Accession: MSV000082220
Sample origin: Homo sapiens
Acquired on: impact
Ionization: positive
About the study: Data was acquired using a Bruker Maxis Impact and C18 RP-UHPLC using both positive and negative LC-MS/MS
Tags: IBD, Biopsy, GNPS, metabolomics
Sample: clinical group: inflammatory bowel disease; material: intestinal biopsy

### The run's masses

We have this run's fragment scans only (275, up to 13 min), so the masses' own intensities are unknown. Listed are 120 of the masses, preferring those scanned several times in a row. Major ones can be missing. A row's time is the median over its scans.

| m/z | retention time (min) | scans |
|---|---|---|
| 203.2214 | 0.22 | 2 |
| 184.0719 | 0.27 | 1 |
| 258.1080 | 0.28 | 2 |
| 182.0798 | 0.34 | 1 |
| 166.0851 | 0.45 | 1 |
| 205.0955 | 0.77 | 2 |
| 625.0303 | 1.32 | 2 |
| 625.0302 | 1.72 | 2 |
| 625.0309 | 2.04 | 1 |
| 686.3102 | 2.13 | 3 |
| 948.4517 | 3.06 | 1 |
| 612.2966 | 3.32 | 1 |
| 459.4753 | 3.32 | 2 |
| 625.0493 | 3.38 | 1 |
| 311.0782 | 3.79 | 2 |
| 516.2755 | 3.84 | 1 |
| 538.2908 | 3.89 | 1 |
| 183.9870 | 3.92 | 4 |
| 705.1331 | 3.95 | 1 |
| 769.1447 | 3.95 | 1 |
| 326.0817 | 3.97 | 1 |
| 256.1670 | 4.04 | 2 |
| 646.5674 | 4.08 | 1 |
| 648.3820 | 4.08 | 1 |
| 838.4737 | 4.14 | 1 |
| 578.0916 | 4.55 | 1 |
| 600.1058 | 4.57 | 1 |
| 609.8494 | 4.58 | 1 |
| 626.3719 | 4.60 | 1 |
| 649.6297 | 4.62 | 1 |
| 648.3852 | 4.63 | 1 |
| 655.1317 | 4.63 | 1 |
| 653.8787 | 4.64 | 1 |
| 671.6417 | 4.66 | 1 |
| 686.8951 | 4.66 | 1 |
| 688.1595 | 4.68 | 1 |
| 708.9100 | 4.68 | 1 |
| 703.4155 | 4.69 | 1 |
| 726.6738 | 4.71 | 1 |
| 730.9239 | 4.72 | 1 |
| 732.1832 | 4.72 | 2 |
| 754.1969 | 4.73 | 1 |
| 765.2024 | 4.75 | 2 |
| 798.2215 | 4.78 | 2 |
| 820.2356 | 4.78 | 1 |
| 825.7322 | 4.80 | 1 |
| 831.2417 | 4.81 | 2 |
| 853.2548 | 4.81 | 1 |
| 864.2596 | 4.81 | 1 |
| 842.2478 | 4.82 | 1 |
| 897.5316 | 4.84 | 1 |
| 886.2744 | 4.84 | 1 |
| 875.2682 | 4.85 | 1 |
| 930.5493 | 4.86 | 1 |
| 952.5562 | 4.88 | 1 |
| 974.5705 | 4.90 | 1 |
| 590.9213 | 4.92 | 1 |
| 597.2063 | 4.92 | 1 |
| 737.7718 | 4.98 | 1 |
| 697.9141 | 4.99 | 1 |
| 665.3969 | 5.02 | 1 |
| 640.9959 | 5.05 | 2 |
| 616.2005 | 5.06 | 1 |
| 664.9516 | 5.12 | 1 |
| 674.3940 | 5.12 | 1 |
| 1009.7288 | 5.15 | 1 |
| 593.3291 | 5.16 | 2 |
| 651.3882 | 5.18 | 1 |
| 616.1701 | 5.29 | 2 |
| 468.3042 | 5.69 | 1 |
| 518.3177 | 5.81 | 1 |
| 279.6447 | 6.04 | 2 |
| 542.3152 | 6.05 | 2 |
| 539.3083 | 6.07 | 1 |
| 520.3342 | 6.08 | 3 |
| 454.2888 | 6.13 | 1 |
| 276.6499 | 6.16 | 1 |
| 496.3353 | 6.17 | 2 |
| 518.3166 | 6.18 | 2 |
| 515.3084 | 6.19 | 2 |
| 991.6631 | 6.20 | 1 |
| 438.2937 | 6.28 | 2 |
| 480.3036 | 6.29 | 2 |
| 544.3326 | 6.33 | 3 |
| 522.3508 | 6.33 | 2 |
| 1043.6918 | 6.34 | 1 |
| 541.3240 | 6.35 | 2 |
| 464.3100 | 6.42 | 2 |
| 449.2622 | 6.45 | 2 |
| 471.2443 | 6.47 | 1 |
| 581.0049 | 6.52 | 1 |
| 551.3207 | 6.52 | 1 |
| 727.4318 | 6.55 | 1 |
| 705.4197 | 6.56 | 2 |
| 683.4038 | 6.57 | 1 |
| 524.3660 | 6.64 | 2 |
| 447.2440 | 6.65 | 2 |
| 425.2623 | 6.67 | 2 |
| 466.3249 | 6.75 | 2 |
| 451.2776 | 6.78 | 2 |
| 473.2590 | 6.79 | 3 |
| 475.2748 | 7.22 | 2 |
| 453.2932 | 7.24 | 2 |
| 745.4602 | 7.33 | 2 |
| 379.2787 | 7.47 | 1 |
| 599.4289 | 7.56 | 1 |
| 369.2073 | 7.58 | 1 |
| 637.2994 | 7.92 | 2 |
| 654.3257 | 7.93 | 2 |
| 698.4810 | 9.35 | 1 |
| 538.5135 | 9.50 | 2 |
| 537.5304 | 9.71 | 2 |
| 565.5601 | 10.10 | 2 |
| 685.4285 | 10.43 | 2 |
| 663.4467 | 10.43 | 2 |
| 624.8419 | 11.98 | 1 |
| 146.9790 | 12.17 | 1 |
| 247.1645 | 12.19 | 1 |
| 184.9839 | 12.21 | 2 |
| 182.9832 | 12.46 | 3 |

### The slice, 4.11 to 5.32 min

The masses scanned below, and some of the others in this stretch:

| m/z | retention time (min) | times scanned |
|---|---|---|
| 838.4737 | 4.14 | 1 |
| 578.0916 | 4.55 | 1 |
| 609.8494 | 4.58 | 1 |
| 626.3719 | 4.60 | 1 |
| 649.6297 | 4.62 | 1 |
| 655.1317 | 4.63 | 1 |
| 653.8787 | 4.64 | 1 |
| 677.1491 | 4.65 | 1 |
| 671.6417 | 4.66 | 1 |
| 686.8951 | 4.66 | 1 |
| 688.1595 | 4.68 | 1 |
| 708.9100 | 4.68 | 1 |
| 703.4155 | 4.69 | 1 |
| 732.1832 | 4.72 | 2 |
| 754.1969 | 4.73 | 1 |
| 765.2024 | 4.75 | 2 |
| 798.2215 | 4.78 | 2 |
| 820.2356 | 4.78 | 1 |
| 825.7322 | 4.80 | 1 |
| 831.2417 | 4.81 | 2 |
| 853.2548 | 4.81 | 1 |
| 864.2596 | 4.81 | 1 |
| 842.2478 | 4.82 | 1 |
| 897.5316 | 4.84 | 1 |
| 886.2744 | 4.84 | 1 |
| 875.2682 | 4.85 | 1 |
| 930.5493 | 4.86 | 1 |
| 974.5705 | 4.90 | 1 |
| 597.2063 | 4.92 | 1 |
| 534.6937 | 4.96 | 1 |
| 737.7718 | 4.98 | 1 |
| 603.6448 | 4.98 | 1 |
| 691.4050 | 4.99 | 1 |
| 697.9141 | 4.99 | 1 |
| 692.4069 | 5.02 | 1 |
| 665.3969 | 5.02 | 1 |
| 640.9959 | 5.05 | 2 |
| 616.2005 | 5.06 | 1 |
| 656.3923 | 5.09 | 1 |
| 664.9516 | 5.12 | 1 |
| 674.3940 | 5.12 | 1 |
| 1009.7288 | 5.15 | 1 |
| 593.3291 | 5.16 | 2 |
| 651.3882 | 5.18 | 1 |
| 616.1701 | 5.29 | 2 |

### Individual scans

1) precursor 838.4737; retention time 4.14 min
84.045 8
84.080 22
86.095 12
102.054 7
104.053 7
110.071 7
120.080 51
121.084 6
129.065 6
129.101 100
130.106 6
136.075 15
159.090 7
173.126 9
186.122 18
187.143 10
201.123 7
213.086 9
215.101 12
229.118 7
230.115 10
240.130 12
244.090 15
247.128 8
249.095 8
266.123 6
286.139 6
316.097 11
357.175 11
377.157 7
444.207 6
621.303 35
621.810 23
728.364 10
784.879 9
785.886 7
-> Low-mass fragments fit 136.075 C8H10NO+, 129.101 C6H13N2O+, 129.065 C5H9N2O2+, 120.080 C8H10N+, 84.080 C5H10N+. Possible markers: 120.080 (phenylalanine immonium), 84.080 (lysine or pipecolate immonium).

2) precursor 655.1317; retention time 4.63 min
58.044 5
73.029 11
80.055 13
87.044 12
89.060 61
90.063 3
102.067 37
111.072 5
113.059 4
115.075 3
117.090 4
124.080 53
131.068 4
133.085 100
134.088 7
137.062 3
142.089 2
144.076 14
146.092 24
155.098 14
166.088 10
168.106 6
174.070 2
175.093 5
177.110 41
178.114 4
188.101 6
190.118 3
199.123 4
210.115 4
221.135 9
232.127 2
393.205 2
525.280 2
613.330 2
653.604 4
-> Level 4: C24H24F2N8O10S | [M+H]+.
Annotated peaks: 73.029 C3H5O2+ | 87.044 C4H7O2+ | 89.060 C4H9O2+ | 111.072 C3H9F2N2+ | 133.085 C6H13O3+ | 144.076 C5H10N3O2+

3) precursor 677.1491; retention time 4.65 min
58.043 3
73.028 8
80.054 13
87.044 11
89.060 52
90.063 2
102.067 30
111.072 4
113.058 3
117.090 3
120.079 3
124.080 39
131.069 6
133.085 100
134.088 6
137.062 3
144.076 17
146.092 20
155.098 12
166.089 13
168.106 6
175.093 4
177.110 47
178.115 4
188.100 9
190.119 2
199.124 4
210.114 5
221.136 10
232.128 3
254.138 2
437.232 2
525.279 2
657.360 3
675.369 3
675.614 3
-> Formula C27H23F3N8O10 ([M+H]+), rings plus double bonds: 19. No structure assigned.
Annotated peaks: 73.028 C3H5O2+ | 87.044 C4H7O2+ | 89.060 C4H9O2+ | 131.069 C6H11O3+ | 133.085 C6H13O3+ | 144.076 C5H10N3O2+ | 146.092 C5H12N3O2+ | 188.100 C5H13F3N3O+

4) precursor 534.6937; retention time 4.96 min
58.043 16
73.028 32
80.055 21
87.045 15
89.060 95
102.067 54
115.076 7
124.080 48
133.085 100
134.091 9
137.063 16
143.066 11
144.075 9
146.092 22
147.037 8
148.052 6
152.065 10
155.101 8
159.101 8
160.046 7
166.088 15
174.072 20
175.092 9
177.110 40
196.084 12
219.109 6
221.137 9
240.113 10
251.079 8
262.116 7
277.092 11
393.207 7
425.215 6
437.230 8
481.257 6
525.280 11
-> Low-mass fragments fit 159.101 C8H15O3+, 146.092 C5H12N3O2+, 144.075 C5H10N3O2+, 133.085 C6H13O3+, 73.028 C3H5O2+. Possible markers: 133.085 (polyethylene glycol unit).

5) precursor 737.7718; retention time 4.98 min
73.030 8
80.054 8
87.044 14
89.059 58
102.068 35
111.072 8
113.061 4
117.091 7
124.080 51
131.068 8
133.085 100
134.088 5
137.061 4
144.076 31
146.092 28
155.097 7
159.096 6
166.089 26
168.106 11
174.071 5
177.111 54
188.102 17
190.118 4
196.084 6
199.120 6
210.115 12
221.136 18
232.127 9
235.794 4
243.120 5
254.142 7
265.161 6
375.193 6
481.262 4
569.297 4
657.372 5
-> Low-mass fragments fit 146.092 C5H12N3O2+, 133.085 C6H13O3+, 89.059 C4H9O2+, 87.044 C4H7O2+. Possible markers: 133.085 (polyethylene glycol unit), 89.059 (polyethylene glycol unit).

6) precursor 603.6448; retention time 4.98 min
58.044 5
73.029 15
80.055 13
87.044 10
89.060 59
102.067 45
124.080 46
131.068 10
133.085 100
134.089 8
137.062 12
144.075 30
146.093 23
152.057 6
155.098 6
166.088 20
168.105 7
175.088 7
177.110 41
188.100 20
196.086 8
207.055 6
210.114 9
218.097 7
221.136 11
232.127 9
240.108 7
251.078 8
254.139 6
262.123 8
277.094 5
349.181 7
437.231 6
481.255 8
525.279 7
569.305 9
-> Low-mass fragments fit 89.060 C4H9O2+. Possible markers: 89.060 (polyethylene glycol unit).

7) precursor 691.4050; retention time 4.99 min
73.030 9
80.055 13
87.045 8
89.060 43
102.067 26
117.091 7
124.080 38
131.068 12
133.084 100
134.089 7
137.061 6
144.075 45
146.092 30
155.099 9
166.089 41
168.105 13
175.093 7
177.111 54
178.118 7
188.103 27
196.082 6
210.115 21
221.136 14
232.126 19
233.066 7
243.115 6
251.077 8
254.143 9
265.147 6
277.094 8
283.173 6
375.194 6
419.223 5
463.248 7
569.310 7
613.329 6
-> Low-mass fragments fit 144.075 C5H10N3O2+, 89.060 C4H9O2+. Possible markers: 89.060 (polyethylene glycol unit).

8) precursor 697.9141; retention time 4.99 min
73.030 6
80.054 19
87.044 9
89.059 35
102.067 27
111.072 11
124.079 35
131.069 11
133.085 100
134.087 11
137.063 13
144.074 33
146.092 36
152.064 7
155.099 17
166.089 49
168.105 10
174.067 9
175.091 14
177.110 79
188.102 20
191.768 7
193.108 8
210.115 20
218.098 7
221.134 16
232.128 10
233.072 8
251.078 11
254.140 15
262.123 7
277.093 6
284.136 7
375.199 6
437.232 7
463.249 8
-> Low-mass fragments fit 146.092 C5H12N3O2+, 133.085 C6H13O3+, 89.059 C4H9O2+, 87.044 C4H7O2+. Possible markers: 133.085 (polyethylene glycol unit), 89.059 (polyethylene glycol unit).

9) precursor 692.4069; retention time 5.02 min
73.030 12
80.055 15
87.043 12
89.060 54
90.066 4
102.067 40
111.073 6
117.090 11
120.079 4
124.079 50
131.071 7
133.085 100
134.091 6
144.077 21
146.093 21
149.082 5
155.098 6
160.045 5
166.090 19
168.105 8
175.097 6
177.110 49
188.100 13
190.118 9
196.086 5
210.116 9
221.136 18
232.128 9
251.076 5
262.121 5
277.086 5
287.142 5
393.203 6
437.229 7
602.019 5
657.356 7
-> Low-mass fragments fit 133.085 C6H13O3+, 117.090 C6H13O2+. Possible markers: 133.085 (polyethylene glycol unit).

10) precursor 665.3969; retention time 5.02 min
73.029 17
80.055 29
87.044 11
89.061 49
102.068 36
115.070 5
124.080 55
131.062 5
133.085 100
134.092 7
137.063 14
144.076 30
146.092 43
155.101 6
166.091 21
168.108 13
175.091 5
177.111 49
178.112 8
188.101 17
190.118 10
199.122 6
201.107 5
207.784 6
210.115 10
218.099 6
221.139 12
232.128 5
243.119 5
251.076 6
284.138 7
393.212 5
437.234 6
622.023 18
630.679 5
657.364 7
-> Low-mass fragments fit 144.076 C5H10N3O2+, 133.085 C6H13O3+, 87.044 C4H7O2+. Possible markers: 133.085 (polyethylene glycol unit).

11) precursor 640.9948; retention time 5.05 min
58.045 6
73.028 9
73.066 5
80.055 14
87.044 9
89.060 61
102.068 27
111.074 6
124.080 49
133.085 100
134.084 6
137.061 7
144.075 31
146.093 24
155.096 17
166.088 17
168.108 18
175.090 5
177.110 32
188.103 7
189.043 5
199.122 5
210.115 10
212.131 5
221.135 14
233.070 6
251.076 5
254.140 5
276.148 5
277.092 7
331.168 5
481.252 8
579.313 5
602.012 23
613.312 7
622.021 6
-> Low-mass fragments fit 133.085 C6H13O3+, 89.060 C4H9O2+, 73.028 C3H5O2+. Possible markers: 133.085 (polyethylene glycol unit), 89.060 (polyethylene glycol unit).

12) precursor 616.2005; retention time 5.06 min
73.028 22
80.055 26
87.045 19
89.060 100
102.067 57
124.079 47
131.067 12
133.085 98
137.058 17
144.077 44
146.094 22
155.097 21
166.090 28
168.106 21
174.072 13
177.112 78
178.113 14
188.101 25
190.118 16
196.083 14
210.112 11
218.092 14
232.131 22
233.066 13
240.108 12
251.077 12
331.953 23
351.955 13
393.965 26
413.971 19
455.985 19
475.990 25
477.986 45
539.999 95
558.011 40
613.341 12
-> Best ion formula, uncertain: C23H38NO18+. The call may need more than this one scan.

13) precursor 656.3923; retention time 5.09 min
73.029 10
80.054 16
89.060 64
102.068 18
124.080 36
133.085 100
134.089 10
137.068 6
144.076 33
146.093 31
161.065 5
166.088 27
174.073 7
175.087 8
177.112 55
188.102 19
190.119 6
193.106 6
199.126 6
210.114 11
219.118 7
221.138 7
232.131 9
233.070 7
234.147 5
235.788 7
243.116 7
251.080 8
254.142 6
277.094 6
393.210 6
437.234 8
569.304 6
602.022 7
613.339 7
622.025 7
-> Low-mass fragments fit 144.076 C5H10N3O2+, 133.085 C6H13O3+. Possible markers: 133.085 (polyethylene glycol unit).

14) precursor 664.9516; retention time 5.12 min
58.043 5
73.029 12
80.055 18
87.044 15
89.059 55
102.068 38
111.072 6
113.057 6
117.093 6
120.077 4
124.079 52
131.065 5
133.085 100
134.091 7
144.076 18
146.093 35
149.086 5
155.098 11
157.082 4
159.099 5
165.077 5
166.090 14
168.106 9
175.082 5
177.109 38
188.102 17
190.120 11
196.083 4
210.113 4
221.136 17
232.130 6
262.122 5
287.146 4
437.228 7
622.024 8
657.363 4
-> Low-mass fragments fit 133.085 C6H13O3+, 89.059 C4H9O2+. Possible markers: 133.085 (polyethylene glycol unit), 89.059 (polyethylene glycol unit).

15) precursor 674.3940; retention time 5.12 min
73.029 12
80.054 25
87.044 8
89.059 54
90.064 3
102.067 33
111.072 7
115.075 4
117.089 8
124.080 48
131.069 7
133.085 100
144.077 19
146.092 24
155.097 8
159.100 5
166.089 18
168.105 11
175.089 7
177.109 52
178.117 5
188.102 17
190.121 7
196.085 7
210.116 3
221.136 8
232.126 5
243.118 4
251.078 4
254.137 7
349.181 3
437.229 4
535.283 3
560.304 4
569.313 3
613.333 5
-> Low-mass fragments fit 133.085 C6H13O3+, 89.059 C4H9O2+. Possible markers: 133.085 (polyethylene glycol unit), 89.059 (polyethylene glycol unit).

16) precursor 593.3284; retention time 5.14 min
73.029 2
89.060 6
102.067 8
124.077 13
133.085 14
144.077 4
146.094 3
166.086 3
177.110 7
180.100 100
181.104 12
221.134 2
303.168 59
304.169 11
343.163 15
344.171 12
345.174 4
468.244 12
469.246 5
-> Tentatively Urobilinogen, CCC1=C(C)C(Cc2[nH]c(Cc3[nH]c(CC4NC(=O)C(C)=C4CC)c(C)c3CCC(=O)O)c(CCC(=O)O)c2C)NC1=O (C33H44N4O6, [M+H]+). Likely class: Tetrapyrroles and derivatives.
Annotated peaks: 180.100 C10H14NO2+ | 303.168 C17H23N2O3+ | 343.163 C19H23N2O4+ | 344.171 C19H24N2O4+•
Structure candidates for C33H44N4O6 [M+H]+, most likely first: Urobilinogen, CCC1=C(C)C(Cc2[nH]c(Cc3[nH]c(CC4NC(=O)C(C)=C4CC)c(C)c3CCC(=O)O)c(CCC(=O)O)c2C)NC1=O (0.59) | CCC1=C(C)C(Cc2[nH]c(Cc3[nH]c(CC4NC(=O)C(CC)=C4C)c(C)c3CCC(=O)O)c(CCC(=O)O)c2C)NC1=O (0.08) | none of these (0.33)

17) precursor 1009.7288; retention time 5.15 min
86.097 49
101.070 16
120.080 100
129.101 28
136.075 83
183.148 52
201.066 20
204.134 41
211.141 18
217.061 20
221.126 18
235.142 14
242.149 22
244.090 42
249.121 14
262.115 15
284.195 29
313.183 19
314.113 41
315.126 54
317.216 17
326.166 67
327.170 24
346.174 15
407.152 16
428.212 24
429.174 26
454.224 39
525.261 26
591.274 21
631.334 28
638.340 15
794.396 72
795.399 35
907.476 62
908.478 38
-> Low-mass fragments fit 136.075 C8H10NO+, 129.101 C6H13N2O+, 120.080 C8H10N+, 101.070 C4H9N2O+. Possible markers: 136.075 (tyrosine immonium), 120.080 (phenylalanine immonium).

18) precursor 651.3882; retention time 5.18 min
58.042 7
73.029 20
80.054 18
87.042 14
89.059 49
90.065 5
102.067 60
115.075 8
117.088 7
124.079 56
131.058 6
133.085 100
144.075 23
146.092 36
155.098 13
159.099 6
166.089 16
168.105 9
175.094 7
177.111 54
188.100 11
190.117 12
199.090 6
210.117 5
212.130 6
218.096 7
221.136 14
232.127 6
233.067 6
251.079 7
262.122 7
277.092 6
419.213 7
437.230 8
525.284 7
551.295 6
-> Low-mass fragments fit 144.075 C5H10N3O2+, 133.085 C6H13O3+, 115.075 C6H11O2+, 89.059 C4H9O2+. Possible markers: 133.085 (polyethylene glycol unit), 89.059 (polyethylene glycol unit).

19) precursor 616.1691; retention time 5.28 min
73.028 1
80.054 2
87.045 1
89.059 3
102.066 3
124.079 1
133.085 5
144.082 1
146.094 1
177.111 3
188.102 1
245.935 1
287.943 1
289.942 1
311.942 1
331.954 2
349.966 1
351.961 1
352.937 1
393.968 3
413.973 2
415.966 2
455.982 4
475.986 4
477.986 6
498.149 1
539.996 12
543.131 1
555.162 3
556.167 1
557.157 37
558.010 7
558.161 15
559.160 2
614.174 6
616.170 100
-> Low-mass fragments fit 133.085 C6H13O3+, 89.059 C4H9O2+.

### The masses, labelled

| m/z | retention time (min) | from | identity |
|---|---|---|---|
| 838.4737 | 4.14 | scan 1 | unknown |
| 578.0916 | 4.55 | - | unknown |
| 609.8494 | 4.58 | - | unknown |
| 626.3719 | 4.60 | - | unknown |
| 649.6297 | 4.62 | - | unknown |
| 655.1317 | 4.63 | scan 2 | probably C24H24F2N8O10S [M+H]+ |
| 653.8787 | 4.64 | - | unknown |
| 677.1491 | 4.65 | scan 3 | probably C27H23F3N8O10 [M+H]+ |
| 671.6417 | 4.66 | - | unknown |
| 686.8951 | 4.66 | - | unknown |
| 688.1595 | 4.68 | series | likely an ethoxylated polymer, in a series 44.026 Da apart in neutral mass |
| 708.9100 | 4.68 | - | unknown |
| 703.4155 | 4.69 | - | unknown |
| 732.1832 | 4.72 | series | likely an ethoxylated polymer, in a series 44.026 Da apart in neutral mass |
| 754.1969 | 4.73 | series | likely an ethoxylated polymer, in a series 44.026 Da apart in neutral mass |
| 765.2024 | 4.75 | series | likely an ethoxylated polymer, in a series 44.026 Da apart in neutral mass |
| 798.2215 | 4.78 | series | likely an ethoxylated polymer, in a series 44.026 Da apart in neutral mass |
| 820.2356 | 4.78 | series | likely an ethoxylated polymer, in a series 44.026 Da apart in neutral mass |
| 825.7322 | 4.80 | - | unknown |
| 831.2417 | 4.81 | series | likely an ethoxylated polymer, in a series 44.026 Da apart in neutral mass |
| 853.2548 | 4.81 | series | likely an ethoxylated polymer, in a series 44.026 Da apart in neutral mass |
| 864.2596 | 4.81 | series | likely an ethoxylated polymer, in a series 44.026 Da apart in neutral mass |
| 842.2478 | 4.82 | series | likely an ethoxylated polymer, in a series 44.026 Da apart in neutral mass |
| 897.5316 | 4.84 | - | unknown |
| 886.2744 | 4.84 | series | likely an ethoxylated polymer, in a series 44.026 Da apart in neutral mass |
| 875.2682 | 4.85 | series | likely an ethoxylated polymer, in a series 44.026 Da apart in neutral mass |
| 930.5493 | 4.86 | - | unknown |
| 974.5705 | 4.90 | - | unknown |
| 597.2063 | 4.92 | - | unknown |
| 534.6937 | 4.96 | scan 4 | unknown |
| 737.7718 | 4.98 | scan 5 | unknown |
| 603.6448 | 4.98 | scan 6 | unknown |
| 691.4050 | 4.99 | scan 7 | unknown |
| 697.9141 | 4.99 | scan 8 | unknown |
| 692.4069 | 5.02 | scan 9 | unknown |
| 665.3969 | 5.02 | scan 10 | unknown |
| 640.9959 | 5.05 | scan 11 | unknown |
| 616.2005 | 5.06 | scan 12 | tentatively C23H38NO18+ |
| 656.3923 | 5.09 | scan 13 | unknown |
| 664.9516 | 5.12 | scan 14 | unknown |
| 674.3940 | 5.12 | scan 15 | unknown |
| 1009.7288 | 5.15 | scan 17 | unknown |
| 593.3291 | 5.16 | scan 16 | tentatively Urobilinogen, C33H44N4O6 [M+H]+ |
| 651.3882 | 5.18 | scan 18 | unknown |
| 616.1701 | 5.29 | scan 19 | unknown |